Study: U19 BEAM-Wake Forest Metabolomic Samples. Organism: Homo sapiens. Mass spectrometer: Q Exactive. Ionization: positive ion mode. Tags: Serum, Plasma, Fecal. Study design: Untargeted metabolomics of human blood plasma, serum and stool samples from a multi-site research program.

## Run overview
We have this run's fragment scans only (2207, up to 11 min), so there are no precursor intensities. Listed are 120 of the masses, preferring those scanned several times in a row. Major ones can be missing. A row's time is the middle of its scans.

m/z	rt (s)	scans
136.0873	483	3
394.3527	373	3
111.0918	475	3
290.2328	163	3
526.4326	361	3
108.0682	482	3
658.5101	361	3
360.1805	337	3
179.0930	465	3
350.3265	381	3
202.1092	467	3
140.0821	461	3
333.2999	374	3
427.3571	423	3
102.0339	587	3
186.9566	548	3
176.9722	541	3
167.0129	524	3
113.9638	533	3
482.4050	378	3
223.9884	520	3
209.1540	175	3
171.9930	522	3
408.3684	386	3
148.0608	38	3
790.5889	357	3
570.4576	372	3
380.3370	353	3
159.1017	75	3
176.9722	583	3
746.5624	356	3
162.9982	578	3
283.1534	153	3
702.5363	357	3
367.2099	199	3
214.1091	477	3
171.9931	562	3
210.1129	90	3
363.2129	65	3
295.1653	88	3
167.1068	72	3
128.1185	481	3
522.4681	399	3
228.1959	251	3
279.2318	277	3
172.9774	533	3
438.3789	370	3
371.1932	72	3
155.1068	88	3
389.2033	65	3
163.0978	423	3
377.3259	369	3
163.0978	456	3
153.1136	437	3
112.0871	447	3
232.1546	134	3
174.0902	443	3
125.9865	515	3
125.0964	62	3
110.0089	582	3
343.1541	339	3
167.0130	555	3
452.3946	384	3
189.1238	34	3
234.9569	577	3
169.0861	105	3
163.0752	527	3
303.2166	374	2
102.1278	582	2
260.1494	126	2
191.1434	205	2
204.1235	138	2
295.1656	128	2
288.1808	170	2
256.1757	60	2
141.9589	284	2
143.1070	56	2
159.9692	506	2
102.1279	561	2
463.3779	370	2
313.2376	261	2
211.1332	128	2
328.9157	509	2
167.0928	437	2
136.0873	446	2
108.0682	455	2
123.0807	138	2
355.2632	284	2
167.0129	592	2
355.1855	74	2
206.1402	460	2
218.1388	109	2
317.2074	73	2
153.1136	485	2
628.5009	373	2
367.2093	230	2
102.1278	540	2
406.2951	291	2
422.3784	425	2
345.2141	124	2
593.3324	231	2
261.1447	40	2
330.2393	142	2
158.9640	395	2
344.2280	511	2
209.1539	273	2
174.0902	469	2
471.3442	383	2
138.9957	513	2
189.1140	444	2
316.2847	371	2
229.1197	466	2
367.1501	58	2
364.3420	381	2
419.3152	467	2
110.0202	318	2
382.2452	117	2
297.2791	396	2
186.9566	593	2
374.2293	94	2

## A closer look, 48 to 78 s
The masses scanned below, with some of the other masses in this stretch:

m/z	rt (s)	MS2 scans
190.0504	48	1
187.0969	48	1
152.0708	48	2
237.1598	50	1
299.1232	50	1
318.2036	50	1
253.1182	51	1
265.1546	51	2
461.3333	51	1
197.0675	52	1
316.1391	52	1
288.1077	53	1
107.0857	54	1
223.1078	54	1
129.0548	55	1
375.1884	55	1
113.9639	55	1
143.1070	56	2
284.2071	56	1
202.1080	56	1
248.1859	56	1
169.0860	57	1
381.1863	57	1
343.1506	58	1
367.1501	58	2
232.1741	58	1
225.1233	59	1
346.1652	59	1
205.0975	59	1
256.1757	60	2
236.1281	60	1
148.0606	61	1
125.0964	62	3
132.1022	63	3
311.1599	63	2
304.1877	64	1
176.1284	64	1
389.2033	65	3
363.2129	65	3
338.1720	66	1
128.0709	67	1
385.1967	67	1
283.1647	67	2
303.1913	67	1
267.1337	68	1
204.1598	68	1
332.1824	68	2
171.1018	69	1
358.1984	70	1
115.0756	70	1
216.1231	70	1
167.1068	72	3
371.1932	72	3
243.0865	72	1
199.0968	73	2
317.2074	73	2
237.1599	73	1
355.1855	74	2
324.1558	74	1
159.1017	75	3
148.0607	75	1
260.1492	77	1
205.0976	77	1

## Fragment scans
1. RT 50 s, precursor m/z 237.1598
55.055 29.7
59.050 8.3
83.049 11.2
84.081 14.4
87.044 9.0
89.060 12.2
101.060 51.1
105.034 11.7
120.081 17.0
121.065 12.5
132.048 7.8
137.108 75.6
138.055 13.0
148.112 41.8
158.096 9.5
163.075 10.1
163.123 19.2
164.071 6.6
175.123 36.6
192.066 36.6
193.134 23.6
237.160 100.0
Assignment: Best ion formula, uncertain: C13H21N2O2+. Confidence 0.75.
Annotated peaks: 55.055: C4H7+ (C9H14N2O2 lost) | 59.050: C3H7O+ (C10H14N2O lost) | 83.049: C5H7O+ (C8H14N2O lost) | 84.081: C5H10N+ (C8H11NO2 lost) | 87.044: C4H7O2+ (C9H14N2 lost) | 101.060: C5H9O2+ (C8H12N2 lost) | 105.034: C7H5O+ (C6H16N2O lost) | 120.081: C8H10N+ (C5H11NO2 lost) | 121.065: C8H9O+ (C5H12N2O lost) | 137.108: C8H13N2+ (C5H8O2 lost) | 138.055: C7H8NO2+ (C6H13N lost) | 148.112: C10H14N+ (C3H7NO2 lost) | 158.096: C11H12N+ | 163.075: C10H11O2+ (C3H10N2 lost) | 163.123: C10H15N2+ (C3H6O2 lost) | 164.071: C9H10NO2+ (C4H11N lost) | 175.123: C11H15N2+ (C2H6O2 lost) | 193.134: C11H17N2O+ (C2H4O lost) | 237.160: C13H21N2O2+ precursor

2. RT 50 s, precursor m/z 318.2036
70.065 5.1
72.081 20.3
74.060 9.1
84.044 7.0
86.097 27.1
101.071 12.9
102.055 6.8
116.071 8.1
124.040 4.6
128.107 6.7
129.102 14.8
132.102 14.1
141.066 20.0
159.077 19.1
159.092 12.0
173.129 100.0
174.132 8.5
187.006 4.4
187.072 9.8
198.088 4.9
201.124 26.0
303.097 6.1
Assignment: Likely formula C14H27N3O5 ([M+H]+, ion C14H28N3O5+). Confidence 0.98.
Annotated peaks: 70.065: C4H8N+ | 72.081: C4H10N+ | 74.060: C3H8NO+ | 84.044: C4H6NO+ | 86.097: C5H12N+ | 101.071: C4H9N2O+ | 102.055: C4H8NO2+ | 116.071: C5H10NO2+ | 124.040: C6H6NO2+ | 128.107: C7H14NO+ (C7H14N2O4 lost) | 129.102: C6H13N2O+ (C8H15NO4 lost) | 132.102: C6H14NO2+ (C8H14N2O3 lost) | 141.066: C6H9N2O2+ (C8H19NO3 lost) | 159.077: C6H11N2O3+ (C8H17NO2 lost) | 159.092: C10H11N2+ | 173.129: C8H17N2O2+ (C6H11NO3 lost) | 187.072: C7H11N2O4+ (C7H17NO lost) | 201.124: C9H17N2O3+ (C5H11NO2 lost)
Ranked candidates for C14H27N3O5 [M+H]+: Thr-Val-Val, CC(C)C(NC(=O)C(NC(=O)C(N)C(C)O)C(C)C)C(=O)O: 0.16 | Ser-Leu-Val, CC(C)CC(NC(=O)C(N)CO)C(=O)NC(C(=O)O)C(C)C: 0.03 | none of these: 0.81

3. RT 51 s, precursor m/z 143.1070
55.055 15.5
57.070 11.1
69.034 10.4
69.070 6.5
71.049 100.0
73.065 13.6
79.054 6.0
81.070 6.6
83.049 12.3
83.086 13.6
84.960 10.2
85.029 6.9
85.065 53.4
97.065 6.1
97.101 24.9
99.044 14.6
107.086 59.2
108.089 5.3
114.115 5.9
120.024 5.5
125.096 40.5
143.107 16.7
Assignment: Likely formula C8H14O2 ([M+H]+, ion C8H15O2+). Confidence 0.88.
Annotated peaks: 55.055: C4H7+ (C4H8O2 lost) | 57.070: C4H9+ (C4H6O2 lost) | 69.034: C4H5O+ (C4H10O lost) | 69.070: C5H9+ (C3H6O2 lost) | 71.049: C4H7O+ (C4H8O lost) | 73.065: C4H9O+ (C4H6O lost) | 79.054: C6H7+ | 81.070: C6H9+ (C2H6O2 lost) | 83.049: C5H7O+ (C3H8O lost) | 83.086: C6H11+ (C2H4O2 lost) | 85.029: C4H5O2+ (C4H10 lost) | 85.065: C5H9O+ (C3H6O lost) | 97.065: C6H9O+ (C2H6O lost) | 97.101: C7H13+ (CH2O2 lost) | 99.044: C5H7O2+ (C3H8 lost) | 107.086: C8H11+ (2 H2O lost) | 125.096: C8H13O+ (H2O lost) | 143.107: C8H15O2+ precursor

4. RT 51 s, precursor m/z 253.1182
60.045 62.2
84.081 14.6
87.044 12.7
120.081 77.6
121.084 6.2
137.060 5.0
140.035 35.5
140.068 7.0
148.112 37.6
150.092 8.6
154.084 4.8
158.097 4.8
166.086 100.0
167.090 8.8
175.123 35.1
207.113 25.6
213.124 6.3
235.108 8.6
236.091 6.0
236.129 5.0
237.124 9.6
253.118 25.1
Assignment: Formula C12H16N2O4, ion [M+H]+. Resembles Ser-phe (NC(CO)C(=O)NC(Cc1ccccc1)C(=O)O) but not peak for peak; possibly an isomer.
Annotated peaks: 60.045: C2H6NO+ (C10H11NO3 lost) | 84.081: C5H10N+ (C7H7NO4 lost) | 120.081: C8H10N+ (C4H7NO4 lost) | 150.092: C9H12NO+ (C3H5NO3 lost) | 166.086: C9H12NO2+ (C3H5NO2 lost) | 207.113: C11H15N2O2+ (CH2O2 lost) | 235.108: C12H15N2O3+ (H2O lost) | 253.118: C12H17N2O4+ precursor

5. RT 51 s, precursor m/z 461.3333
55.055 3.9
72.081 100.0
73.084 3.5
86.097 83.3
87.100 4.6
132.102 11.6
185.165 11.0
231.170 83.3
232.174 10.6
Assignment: Composition C22H45N4O6+; not identified further. Confidence 0.98.
Annotated peaks: 72.081: C4H10N+ | 86.097: C5H12N+ | 132.102: C6H14NO2+ | 185.165: C10H21N2O+ | 231.170: C11H23N2O3+

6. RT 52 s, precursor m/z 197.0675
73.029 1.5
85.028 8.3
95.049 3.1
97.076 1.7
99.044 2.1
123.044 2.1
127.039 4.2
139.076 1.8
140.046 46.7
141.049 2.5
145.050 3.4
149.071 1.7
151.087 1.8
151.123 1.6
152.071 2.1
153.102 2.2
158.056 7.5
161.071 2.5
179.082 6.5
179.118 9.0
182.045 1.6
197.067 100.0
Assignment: Likely formula C7H8N4O3 ([M+H]+, ion C7H9N4O3+). Confidence 0.96.
Annotated peaks: 85.028: C4H5O2+ (C3H4N4O lost) | 99.044: C5H7O2+ (C2H2N4O lost) | 140.046: C5H6N3O2+ (C2H3NO lost) | 158.056: C5H8N3O3+ (C2HN lost) | 197.067: C7H9N4O3+ precursor
Ranked candidates for C7H8N4O3 [M+H]+: 1,7-dimethyluric acid, Cn1c(=O)[nH]c2[nH]c(=O)n(C)c2c1=O: 0.21 | 1,9-dimethyluric acid, Cn1c(=O)[nH]c2c([nH]c(=O)n2C)c1=O: 0.04 | 1,3-dimethyluric acid, Cn1c(=O)c2[nH]c(=O)[nH]c2n(C)c1=O: 0.04 | none of these: 0.71

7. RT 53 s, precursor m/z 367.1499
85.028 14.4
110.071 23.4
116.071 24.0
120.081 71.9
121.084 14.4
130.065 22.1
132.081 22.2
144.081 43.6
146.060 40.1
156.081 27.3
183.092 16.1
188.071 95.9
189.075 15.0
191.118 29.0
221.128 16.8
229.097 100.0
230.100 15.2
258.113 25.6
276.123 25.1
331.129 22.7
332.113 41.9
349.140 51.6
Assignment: Likely formula C17H22N2O7 ([M+H]+, ion C17H23N2O7+). Confidence 0.98.
Annotated peaks: 85.028: C4H5O2+ | 116.071: C5H10NO2+ | 120.081: C8H10N+ | 130.065: C9H8N+ | 132.081: C9H10N+ | 144.081: C10H10N+ | 146.060: C9H8NO+ | 156.081: C11H10N+ | 183.092: C12H11N2+ (C5H12O7 lost) | 188.071: C11H10NO2+ (C6H13NO5 lost) | 191.118: C11H15N2O+ (C6H8O6 lost) | 221.128: C12H17N2O2+ (C5H6O5 lost) | 229.097: C13H13N2O2+ (C4H10O5 lost) | 258.113: C15H16NO3+ (C2H7NO4 lost) | 276.123: C15H18NO4+ (C2H5NO3 lost) | 331.129: C17H19N2O5+ (2 H2O lost) | 332.113: C17H18NO6+ (H2O + NH3 lost) | 349.140: C17H21N2O6+ (H2O lost)
Ranked candidates for C17H22N2O7 [M+H]+: 1-beta-D-Glucopyranosyl-L-tryptophan, NC(Cc1cn(C2OC(CO)C(O)C(O)C2O)c2ccccc12)C(=O)O: 0.09 | Tryptophan 2-C-mannoside, NC(Cc1c(C2OC(CO)C(O)C(O)C2O)[nH]c2ccccc12)C(=O)O: 0.06 | none of these: 0.85

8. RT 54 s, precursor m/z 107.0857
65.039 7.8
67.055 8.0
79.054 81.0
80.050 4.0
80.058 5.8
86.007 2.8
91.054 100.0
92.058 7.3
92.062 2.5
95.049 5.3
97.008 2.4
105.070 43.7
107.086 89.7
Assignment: Composition C8H11+; not identified further. May be an in-source fragment. Confidence 1.00.
Annotated peaks: 65.039: C5H5+ (C3H6 lost) | 67.055: C5H7+ (C3H4 lost) | 79.054: C6H7+ (C2H4 lost) | 91.054: C7H7+ (CH4 lost) | 107.086: C8H11+ precursor

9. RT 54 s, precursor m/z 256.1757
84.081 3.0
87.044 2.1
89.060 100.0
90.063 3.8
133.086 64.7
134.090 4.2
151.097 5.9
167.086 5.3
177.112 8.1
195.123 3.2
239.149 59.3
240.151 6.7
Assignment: C10H22O6, seen as [M+NH4]+; assigned to pentaethylene glycol, OCCOCCOCCOCCOCCO. Confidence 0.90.
Annotated peaks: 89.060: C4H9O2+ (piece *CCOCCO) | 133.086: C6H13O3+ (piece *CCOCCOCCO) | 151.097: C6H15O4+ (piece *OCCOCCOCCO) | 177.112: C8H17O4+ (piece *CCOCCOCCOCCO) | 239.149: C10H23O6+ (NH3 lost)
Ranked candidates for C10H22O6 [M+NH4]+: pentaethylene glycol, OCCOCCOCCOCCOCCO: 0.90 | none of these: 0.10

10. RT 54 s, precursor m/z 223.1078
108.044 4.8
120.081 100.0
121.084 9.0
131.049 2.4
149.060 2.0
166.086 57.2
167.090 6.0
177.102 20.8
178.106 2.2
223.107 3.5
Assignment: [M+H]+, C11H14N2O3, c1cccc(CC(NC(=O)CN)C(=O)O)c1, Glycyl-L-phenylalanine [level 2].
Annotated peaks: 120.081: C8H10N+ phenylalanine immonium | 131.049: C9H7O+ (C2H8N2O2 lost) | 149.060: C9H9O2+ (piece *C(Cc1ccccc1)C(=O)O) | 166.086: C9H12NO2+ (piece *NC(Cc1ccccc1)C(=O)O) | 177.102: C10H13N2O+ (CH2O2 lost) | 223.107: C11H15N2O3+ precursor

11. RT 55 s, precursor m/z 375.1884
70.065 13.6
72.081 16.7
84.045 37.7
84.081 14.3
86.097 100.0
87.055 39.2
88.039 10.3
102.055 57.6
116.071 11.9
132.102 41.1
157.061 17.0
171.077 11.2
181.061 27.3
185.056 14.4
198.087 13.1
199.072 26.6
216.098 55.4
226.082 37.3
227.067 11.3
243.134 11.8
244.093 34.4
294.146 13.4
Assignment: Likely formula C15H26N4O7 ([M+H]+, ion C15H27N4O7+). Confidence 0.99.
Annotated peaks: 70.065: C4H8N+ | 72.081: C4H10N+ | 84.045: C4H6NO+ | 84.081: C5H10N+ | 86.097: C5H12N+ | 87.055: C3H7N2O+ | 88.039: C3H6NO2+ | 102.055: C4H8NO2+ | 116.071: C5H10NO2+ | 132.102: C6H14NO2+ | 157.061: C6H9N2O3+ | 171.077: C7H11N2O3+ | 181.061: C8H9N2O3+ (C7H18N2O4 lost) | 185.056: C7H9N2O4+ (C8H18N2O3 lost) | 198.087: C8H12N3O3+ (C7H15NO4 lost) | 199.072: C8H11N2O4+ (C7H16N2O3 lost) | 216.098: C8H14N3O4+ (C7H13NO3 lost) | 226.082: C9H12N3O4+ (C6H15NO3 lost) | 227.067: C9H11N2O5+ (C6H16N2O2 lost) | 243.134: C11H19N2O4+ (C4H8N2O3 lost) | 244.093: C9H14N3O5+ (C6H13NO2 lost) | 294.146: C14H20N3O4+
Ranked candidates for C15H26N4O7 [M+H]+: Asn-Glu-Ile, CCC(C)C(NC(=O)C(CCC(=O)O)NC(=O)C(N)CC(N)=O)C(=O)O: 0.09 | Asn-Glu-Leu, CC(C)CC(NC(=O)C(CCC(=O)O)NC(=O)C(N)CC(N)=O)C(=O)O: 0.06 | none of these: 0.85

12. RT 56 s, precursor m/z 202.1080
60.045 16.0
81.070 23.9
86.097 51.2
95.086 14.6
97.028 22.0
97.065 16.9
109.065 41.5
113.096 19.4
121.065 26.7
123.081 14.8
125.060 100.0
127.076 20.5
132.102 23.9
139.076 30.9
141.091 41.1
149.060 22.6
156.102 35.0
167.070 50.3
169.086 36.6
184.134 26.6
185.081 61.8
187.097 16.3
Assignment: Composition C9H16NO4+; not identified further. Confidence 0.99.
Annotated peaks: 81.070: C6H9+ (C3H7NO4 lost) | 95.086: C7H11+ (C2H5NO4 lost) | 97.028: C5H5O2+ (C4H11NO2 lost) | 97.065: C6H9O+ (C3H7NO3 lost) | 109.065: C7H9O+ (C2H7NO3 lost) | 113.096: C7H13O+ (C2H3NO3 lost) | 121.065: C8H9O+ | 123.081: C8H11O+ (CH5NO3 lost) | 125.060: C7H9O2+ (C2H7NO2 lost) | 127.076: C7H11O2+ (C2H5NO2 lost) | 139.076: C8H11O2+ (CH5NO2 lost) | 141.091: C8H13O2+ (CH3NO2 lost) | 149.060: C9H9O2+ (2 H2O + NH3 lost) | 156.102: C8H14NO2+ (CH2O2 lost) | 167.070: C9H11O3+ (H2O + NH3 lost) | 185.081: C9H13O4+ (NH3 lost)

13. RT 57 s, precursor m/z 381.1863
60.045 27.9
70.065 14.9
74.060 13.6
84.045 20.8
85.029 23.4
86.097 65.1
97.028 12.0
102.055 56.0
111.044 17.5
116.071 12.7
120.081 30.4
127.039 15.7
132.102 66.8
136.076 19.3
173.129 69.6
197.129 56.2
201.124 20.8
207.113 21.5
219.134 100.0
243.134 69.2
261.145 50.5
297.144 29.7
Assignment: Likely formula C15H28N2O9 ([M+H]+, ion C15H29N2O9+). Confidence 0.97.
Annotated peaks: 60.045: C2H6NO+ | 70.065: C4H8N+ | 74.060: C3H8NO+ | 84.045: C4H6NO+ | 85.029: C4H5O2+ | 86.097: C5H12N+ | 97.028: C5H5O2+ | 102.055: C4H8NO2+ | 111.044: C6H7O2+ | 116.071: C5H10NO2+ | 120.081: C8H10N+ | 127.039: C6H7O3+ | 132.102: C6H14NO2+ | 136.076: C8H10NO+ | 173.129: C8H17N2O2+ | 197.129: C10H17N2O2+ (C5H12O7 lost) | 201.124: C9H17N2O3+ (C6H12O6 lost) | 207.113: C11H15N2O2+ | 219.134: C9H19N2O4+ (C6H10O5 lost) | 243.134: C11H19N2O4+ (C4H10O5 lost) | 261.145: C11H21N2O5+ (C4H8O4 lost) | 297.144: C14H21N2O5+

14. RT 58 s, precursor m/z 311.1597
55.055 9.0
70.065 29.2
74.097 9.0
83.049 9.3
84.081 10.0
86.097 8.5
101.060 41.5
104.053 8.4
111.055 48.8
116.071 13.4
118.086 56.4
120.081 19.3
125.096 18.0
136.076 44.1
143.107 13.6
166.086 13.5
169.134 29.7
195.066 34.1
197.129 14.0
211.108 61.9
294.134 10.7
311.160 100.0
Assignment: Formula only (level 4): C15H22N2O5, [M+H]+.
Annotated peaks: 55.055: C4H7+ | 70.065: C4H8N+ | 74.097: C4H12N+ | 83.049: C5H7O+ | 84.081: C5H10N+ | 86.097: C5H12N+ | 101.060: C5H9O2+ | 111.055: C5H7N2O+ | 116.071: C5H10NO2+ (C10H13NO3 lost) | 118.086: C5H12NO2+ (C10H11NO3 lost) | 120.081: C8H10N+ (C7H13NO5 lost) | 125.096: C8H13O+ (C7H10N2O4 lost) | 136.076: C8H10NO+ (C7H13NO4 lost) | 143.107: C8H15O2+ (C7H8N2O3 lost) | 166.086: C9H12NO2+ (C6H11NO3 lost) | 169.134: C9H17N2O+ (C6H6O4 lost) | 195.066: C10H11O4+ (C5H12N2O lost) | 197.129: C10H17N2O2+ (C5H6O3 lost) | 211.108: C10H15N2O3+ (C5H8O2 lost) | 294.134: C15H20NO5+ (NH3 lost) | 311.160: C15H23N2O5+ precursor

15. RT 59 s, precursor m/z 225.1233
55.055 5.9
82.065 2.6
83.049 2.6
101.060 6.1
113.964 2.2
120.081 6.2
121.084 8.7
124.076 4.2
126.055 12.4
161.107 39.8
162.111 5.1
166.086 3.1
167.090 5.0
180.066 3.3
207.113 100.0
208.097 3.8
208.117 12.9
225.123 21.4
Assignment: Likely formula C11H16N2O3 ([M+H]+, ion C11H17N2O3+). Confidence 0.92.
Annotated peaks: 55.055: C4H7+ (C7H10N2O3 lost) | 101.060: C5H9O2+ (C6H8N2O lost) | 120.081: C8H10N+ (C3H7NO3 lost) | 124.076: C7H10NO+ (C4H7NO2 lost) | 126.055: C6H8NO2+ (C5H9NO lost) | 161.107: C10H13N2+ (CH2O2 + H2O lost) | 207.113: C11H15N2O2+ (H2O lost) | 225.123: C11H17N2O3+ precursor

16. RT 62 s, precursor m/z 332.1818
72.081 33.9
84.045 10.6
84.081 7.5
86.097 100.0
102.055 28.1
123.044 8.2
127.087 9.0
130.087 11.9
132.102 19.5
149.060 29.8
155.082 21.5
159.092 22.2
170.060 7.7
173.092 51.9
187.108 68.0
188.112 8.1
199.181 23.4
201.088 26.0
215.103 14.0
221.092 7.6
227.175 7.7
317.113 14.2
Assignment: Likely formula C14H25N3O6 ([M+H]+, ion C14H26N3O6+). Confidence 0.96.
Annotated peaks: 72.081: C4H10N+ | 84.045: C4H6NO+ | 84.081: C5H10N+ | 86.097: C5H12N+ | 102.055: C4H8NO2+ | 123.044: C7H7O2+ | 127.087: C6H11N2O+ | 130.087: C6H12NO2+ | 132.102: C6H14NO2+ | 149.060: C9H9O2+ | 155.082: C7H11N2O2+ (C7H15NO4 lost) | 159.092: C10H11N2+ | 170.060: C11H8NO+ | 173.092: C7H13N2O3+ (C7H13NO3 lost) | 187.108: C8H15N2O3+ (C6H11NO3 lost) | 199.181: C11H23N2O+ (C3H3NO5 lost) | 201.088: C8H13N2O4+ (C6H13NO2 lost) | 215.103: C9H15N2O4+ (C5H11NO2 lost) | 221.092: C11H13N2O3+ | 227.175: C12H23N2O2+ (C2H3NO4 lost)

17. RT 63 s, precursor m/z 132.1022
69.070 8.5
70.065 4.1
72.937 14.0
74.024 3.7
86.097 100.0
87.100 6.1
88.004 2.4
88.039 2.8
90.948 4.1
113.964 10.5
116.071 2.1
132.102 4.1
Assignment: Likely formula C6H13NO2 ([M+H]+, ion C6H14NO2+). Confidence 0.97.
Annotated peaks: 69.070: C5H9+ (CH5NO2 lost) | 70.065: C4H8N+ (C2H6O2 lost) | 86.097: C5H12N+ (CH2O2 lost) | 132.102: C6H14NO2+ precursor
Ranked candidates for C6H13NO2 [M+H]+: Leucine, CC(C)CC(N)C(=O)O: 0.22 | Isoleucine, CCC(C)C(N)C(=O)O: 0.12 | Norleucine, CCCCC(N)C(=O)O: 0.05 | none of these: 0.61

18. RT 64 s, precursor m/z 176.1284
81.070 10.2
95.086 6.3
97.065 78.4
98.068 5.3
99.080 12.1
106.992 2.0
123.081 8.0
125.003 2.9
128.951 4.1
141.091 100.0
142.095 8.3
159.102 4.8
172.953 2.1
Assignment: Likely formula C8H14O3 ([M+NH4]+, ion C8H18NO3+). Confidence 0.96.
Annotated peaks: 81.070: C6H9+ | 95.086: C7H11+ | 97.065: C6H9O+ | 99.080: C6H11O+ (C2H7NO2 lost) | 123.081: C8H11O+ (2 H2O + NH3 lost) | 141.091: C8H13O2+ (H2O + NH3 lost) | 159.102: C8H15O3+ (NH3 lost)
Ranked candidates for C8H14O3 [M+NH4]+: 5-ethyl-5-[(1R)-1-hydroxyethyl]oxolan-2-one, CCC1(C(C)O)CCC(=O)O1: 0.05 | 4-ethyl-5-oxohexanoic acid, CCC(CCC(=O)O)C(C)=O: 0.05 | 6-(1-hydroxyethyl)-5-methyloxan-2-one, CC(O)C1OC(=O)CCC1C: 0.04 | none of these: 0.86

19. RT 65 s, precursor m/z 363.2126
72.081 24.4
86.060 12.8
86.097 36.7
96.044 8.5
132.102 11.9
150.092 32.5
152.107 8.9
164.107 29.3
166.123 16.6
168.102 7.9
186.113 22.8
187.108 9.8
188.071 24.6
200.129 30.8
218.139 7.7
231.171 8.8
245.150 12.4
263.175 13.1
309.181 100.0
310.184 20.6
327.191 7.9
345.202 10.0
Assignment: Likely formula C16H30N2O7 ([M+H]+, ion C16H31N2O7+). Confidence 0.84.
Annotated peaks: 72.081: C4H10N+ | 86.060: C4H8NO+ | 86.097: C5H12N+ | 96.044: C5H6NO+ | 132.102: C6H14NO2+ | 150.092: C9H12NO+ | 152.107: C9H14NO+ | 164.107: C10H14NO+ | 166.123: C10H16NO+ (C6H15NO6 lost) | 168.102: C9H14NO2+ (C7H17NO5 lost) | 186.113: C9H16NO3+ (C7H15NO4 lost) | 187.108: C8H15N2O3+ (C8H16O4 lost) | 188.071: C11H10NO2+ | 200.129: C10H18NO3+ (C6H13NO4 lost) | 218.139: C10H20NO4+ (C6H11NO3 lost) | 231.171: C11H23N2O3+ (C5H8O4 lost) | 245.150: C11H21N2O4+ (C5H10O3 lost) | 263.175: C15H23N2O2+ | 309.181: C16H25N2O4+ (3 H2O lost) | 327.191: C16H27N2O5+ (2 H2O lost) | 345.202: C16H29N2O6+ (H2O lost)

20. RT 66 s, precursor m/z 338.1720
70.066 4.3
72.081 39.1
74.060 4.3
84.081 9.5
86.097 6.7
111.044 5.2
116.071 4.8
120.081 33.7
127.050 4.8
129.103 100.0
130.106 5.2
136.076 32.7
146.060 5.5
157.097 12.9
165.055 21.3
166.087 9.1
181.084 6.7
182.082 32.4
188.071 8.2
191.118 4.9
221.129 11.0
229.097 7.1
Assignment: Likely formula C16H23N3O5 ([M+H]+, ion C16H24N3O5+). Confidence 0.97.
Annotated peaks: 70.066: C4H8N+ | 72.081: C4H10N+ | 74.060: C3H8NO+ | 84.081: C5H10N+ | 86.097: C5H12N+ | 111.044: C6H7O2+ | 116.071: C5H10NO2+ | 120.081: C8H10N+ | 127.050: C5H7N2O2+ | 129.103: C6H13N2O+ | 136.076: C8H10NO+ | 146.060: C9H8NO+ (C7H16N2O4 lost) | 157.097: C7H13N2O2+ (C9H11NO3 lost) | 165.055: C9H9O3+ (C7H15N3O2 lost) | 166.087: C9H12NO2+ (C7H12N2O3 lost) | 182.082: C9H12NO3+ (C7H12N2O2 lost) | 188.071: C11H10NO2+ (C5H14N2O3 lost) | 191.118: C11H15N2O+ (C5H9NO4 lost) | 221.129: C12H17N2O2+ (C4H7NO3 lost) | 229.097: C13H13N2O2+
Ranked candidates for C16H23N3O5 [M+H]+: Gly-Val-Tyr, CC(C)C(NC(=O)CN)C(=O)NC(Cc1ccc(O)cc1)C(=O)O: 0.19 | Val-Gly-Tyr, CC(C)C(N)C(=O)NCC(=O)NC(Cc1ccc(O)cc1)C(=O)O: 0.04 | none of these: 0.77

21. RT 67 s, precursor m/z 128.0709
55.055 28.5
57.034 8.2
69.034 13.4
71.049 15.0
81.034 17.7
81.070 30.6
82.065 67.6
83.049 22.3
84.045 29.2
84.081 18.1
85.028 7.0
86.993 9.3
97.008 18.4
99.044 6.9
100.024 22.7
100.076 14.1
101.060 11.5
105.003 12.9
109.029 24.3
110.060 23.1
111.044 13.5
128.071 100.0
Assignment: Composition C6H10NO2+; not identified further. Confidence 0.99.
Annotated peaks: 55.055: C4H7+ (C2H3NO2 lost) | 57.034: C3H5O+ (C3H5NO lost) | 69.034: C4H5O+ (C2H5NO lost) | 71.049: C4H7O+ (C2H3NO lost) | 81.034: C5H5O+ (CH5NO lost) | 82.065: C5H8N+ (CH2O2 lost) | 83.049: C5H7O+ (CH3NO lost) | 84.045: C4H6NO+ (C2H4O lost) | 84.081: C5H10N+ (CO2 lost) | 85.028: C4H5O2+ (C2H5N lost) | 99.044: C5H7O2+ (CH3N lost) | 100.076: C5H10NO+ (CO lost) | 101.060: C5H9O2+ (HCN lost) | 110.060: C6H8NO+ (H2O lost) | 111.044: C6H7O2+ (NH3 lost) | 128.071: C6H10NO2+ precursor

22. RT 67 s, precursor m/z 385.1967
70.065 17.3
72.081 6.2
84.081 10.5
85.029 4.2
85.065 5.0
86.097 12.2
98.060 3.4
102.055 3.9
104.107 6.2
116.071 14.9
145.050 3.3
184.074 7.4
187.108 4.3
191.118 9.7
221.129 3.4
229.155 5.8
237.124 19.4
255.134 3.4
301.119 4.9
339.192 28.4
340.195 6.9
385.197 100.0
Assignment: Best ion formula, uncertain: C18H29N2O7+. Confidence 0.60.
Annotated peaks: 70.065: C4H8N+ | 72.081: C4H10N+ | 84.081: C5H10N+ | 85.029: C4H5O2+ | 85.065: C5H9O+ | 86.097: C5H12N+ | 98.060: C5H8NO+ | 102.055: C4H8NO2+ | 104.107: C5H14NO+ | 116.071: C5H10NO2+ | 145.050: C6H9O4+ | 187.108: C8H15N2O3+ (C10H14O4 lost) | 191.118: C11H15N2O+ (C7H14O6 lost) | 221.129: C12H17N2O2+ (C6H12O5 lost) | 229.155: C11H21N2O3+ (C7H8O4 lost) | 237.124: C12H17N2O3+ (C6H12O4 lost) | 255.134: C12H19N2O4+ (C6H10O3 lost) | 301.119: C16H17N2O4+ | 339.192: C17H27N2O5+ (CH2O2 lost) | 385.197: C18H29N2O7+ precursor

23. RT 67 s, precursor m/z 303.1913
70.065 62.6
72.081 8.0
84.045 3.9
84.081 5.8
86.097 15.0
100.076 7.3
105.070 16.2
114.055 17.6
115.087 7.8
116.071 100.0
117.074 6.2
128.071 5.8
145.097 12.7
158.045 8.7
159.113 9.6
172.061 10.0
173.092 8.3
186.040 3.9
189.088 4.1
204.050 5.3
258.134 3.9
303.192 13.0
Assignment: Best ion formula, uncertain: C14H27N2O5+. Confidence 0.81.
Annotated peaks: 70.065: C4H8N+ | 72.081: C4H10N+ | 84.081: C5H10N+ | 86.097: C5H12N+ | 100.076: C5H10NO+ | 105.070: C8H9+ | 114.055: C5H8NO2+ (C9H19NO3 lost) | 115.087: C5H11N2O+ (C9H16O4 lost) | 116.071: C5H10NO2+ (C9H17NO3 lost) | 128.071: C6H10NO2+ (C8H17NO3 lost) | 145.097: C6H13N2O2+ (C8H14O3 lost) | 158.045: C6H8NO4+ (C8H19NO lost) | 159.113: C7H15N2O2+ (C7H12O3 lost) | 172.061: C7H10NO4+ (C7H17NO lost) | 173.092: C7H13N2O3+ (C7H14O2 lost) | 189.088: C7H13N2O4+ (C7H14O lost) | 303.192: C14H27N2O5+ precursor
Ranked candidates for C14H26N2O5 [M+H]+: 9-[[(1S)-4-amino-1-carboxybutyl]amino]-9-oxononanoic acid, NCCCC(NC(=O)CCCCCCCC(=O)O)C(=O)O: 0.20 | none of these: 0.80

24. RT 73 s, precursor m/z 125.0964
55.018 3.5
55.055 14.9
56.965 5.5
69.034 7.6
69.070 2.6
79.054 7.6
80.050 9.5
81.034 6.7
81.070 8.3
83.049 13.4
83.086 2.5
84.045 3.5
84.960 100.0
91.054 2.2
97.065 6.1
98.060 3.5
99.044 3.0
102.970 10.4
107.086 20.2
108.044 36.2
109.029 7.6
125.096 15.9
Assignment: Likely formula C8H12O ([M+H]+, ion C8H13O+). Some main peaks are unassigned, so the spectrum may be mixed.

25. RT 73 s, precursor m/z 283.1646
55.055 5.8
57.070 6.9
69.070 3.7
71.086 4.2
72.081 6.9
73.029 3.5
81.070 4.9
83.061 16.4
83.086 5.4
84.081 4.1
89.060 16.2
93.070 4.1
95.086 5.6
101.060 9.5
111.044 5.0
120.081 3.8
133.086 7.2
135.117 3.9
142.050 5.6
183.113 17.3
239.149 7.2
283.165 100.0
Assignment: Candidate ion formulas, none certain: C14H23N2O4+, score 0.75. If right, neutral C14H22N2O4, [M+H]+. If C14H23N2O4+: fragment formulas: 183.113 C9H15N2O2+, 142.050 C6H8NO3+, 135.117 C10H15+, 120.081 C8H10N+, 111.044 C6H7O2+, 101.060 C5H9O2+, 95.086 C7H11+, 93.070 C7H9+, 84.081 C5H10N+, 83.086 C6H11+, 83.061 C4H7N2+, 81.070 C6H9+, 73.029 C3H5O2+, 72.081 C4H10N+, 71.086 C5H11+, 69.070 C5H9+, 57.070 C4H9+, 55.055 C4H7+.

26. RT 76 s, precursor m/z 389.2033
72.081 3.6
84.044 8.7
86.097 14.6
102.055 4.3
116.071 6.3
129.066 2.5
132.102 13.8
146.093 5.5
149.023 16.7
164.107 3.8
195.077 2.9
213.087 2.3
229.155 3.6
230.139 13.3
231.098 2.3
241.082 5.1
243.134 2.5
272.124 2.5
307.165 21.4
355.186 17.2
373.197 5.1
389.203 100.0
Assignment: Likely formula C16H28N4O7 ([M+H]+, ion C16H29N4O7+). Confidence 0.96.
Annotated peaks: 72.081: C4H10N+ | 84.044: C4H6NO+ | 86.097: C5H12N+ | 102.055: C4H8NO2+ | 116.071: C5H10NO2+ | 129.066: C5H9N2O2+ | 132.102: C6H14NO2+ | 146.093: C5H12N3O2+ | 149.023: C8H5O3+ | 164.107: C10H14NO+ | 195.077: C9H11N2O3+ (C7H18N2O4 lost) | 213.087: C9H13N2O4+ (C7H16N2O3 lost) | 229.155: C11H21N2O3+ (C5H8N2O4 lost) | 230.139: C11H20NO4+ (C5H9N3O3 lost) | 231.098: C9H15N2O5+ (C7H14N2O2 lost) | 241.082: C10H13N2O5+ (C6H16N2O2 lost) | 243.134: C11H19N2O4+ (C5H10N2O3 lost) | 272.124: C11H18N3O5+ (C5H11NO2 lost) | 389.203: C16H29N4O7+ precursor

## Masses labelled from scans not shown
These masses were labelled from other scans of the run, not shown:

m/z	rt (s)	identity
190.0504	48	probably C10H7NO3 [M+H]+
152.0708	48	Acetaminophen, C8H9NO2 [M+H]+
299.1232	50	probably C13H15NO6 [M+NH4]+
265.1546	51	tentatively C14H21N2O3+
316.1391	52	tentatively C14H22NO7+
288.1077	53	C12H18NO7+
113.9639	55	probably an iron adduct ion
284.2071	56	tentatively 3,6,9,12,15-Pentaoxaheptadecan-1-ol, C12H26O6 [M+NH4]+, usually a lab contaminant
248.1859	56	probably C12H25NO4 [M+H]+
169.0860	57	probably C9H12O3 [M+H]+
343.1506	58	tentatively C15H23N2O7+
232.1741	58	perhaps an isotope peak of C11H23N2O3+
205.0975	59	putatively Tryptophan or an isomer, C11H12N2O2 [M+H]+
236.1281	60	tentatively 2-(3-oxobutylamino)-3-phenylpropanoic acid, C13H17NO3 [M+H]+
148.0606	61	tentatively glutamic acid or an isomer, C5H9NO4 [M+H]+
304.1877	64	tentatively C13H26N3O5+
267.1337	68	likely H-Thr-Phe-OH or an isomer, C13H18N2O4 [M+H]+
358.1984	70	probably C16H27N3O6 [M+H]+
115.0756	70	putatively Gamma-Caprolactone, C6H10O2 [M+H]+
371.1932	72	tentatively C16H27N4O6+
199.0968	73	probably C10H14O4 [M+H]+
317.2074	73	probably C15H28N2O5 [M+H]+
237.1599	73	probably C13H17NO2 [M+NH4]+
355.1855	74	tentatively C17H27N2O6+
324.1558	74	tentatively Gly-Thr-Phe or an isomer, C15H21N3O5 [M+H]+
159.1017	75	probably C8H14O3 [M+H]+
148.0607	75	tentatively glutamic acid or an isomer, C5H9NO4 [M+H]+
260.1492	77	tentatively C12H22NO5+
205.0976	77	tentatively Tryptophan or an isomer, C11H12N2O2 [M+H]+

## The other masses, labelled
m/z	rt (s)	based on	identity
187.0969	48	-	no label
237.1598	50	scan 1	tentatively C13H21N2O2+
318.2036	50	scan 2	probably C14H27N3O5 [M+H]+
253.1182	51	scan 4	tentatively Ser-phe or an isomer, C12H16N2O4 [M+H]+
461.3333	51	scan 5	C22H45N4O6+
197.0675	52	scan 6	probably C7H8N4O3 [M+H]+
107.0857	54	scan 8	C8H11+
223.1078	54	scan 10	putatively Glycyl-L-phenylalanine, C11H14N2O3 [M+H]+
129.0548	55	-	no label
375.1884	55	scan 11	probably C15H26N4O7 [M+H]+
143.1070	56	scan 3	probably C8H14O2 [M+H]+
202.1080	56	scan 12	C9H16NO4+
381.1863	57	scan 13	probably C15H28N2O9 [M+H]+
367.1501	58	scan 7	probably C17H22N2O7 [M+H]+
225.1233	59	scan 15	probably C11H16N2O3 [M+H]+
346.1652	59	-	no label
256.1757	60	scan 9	pentaethylene glycol, C10H22O6 [M+NH4]+, usually a lab contaminant
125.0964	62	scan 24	probably C8H12O [M+H]+ (the spectrum may be mixed)
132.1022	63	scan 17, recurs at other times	probably C6H13NO2 [M+H]+ (perhaps background, or a peak's tail)
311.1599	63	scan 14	probably C15H22N2O5 [M+H]+
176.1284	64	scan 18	probably C8H14O3 [M+NH4]+
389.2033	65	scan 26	probably C16H28N4O7 [M+H]+
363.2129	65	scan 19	probably C16H30N2O7 [M+H]+
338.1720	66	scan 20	probably C16H23N3O5 [M+H]+
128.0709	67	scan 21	C6H10NO2+
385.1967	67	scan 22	tentatively C18H29N2O7+
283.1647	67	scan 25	no label
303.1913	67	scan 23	tentatively C14H27N2O5+
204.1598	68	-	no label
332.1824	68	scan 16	probably C14H25N3O6 [M+H]+
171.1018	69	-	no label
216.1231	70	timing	probably [M+NH4]+ of the molecule that gives 199.0968 (C10H14O4)
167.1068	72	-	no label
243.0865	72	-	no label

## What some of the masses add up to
- At 73 s, 2 masses probably come from one molecule, C10H14O4: 199.0968 [M+H]+ and 216.1231 [M+NH4]+.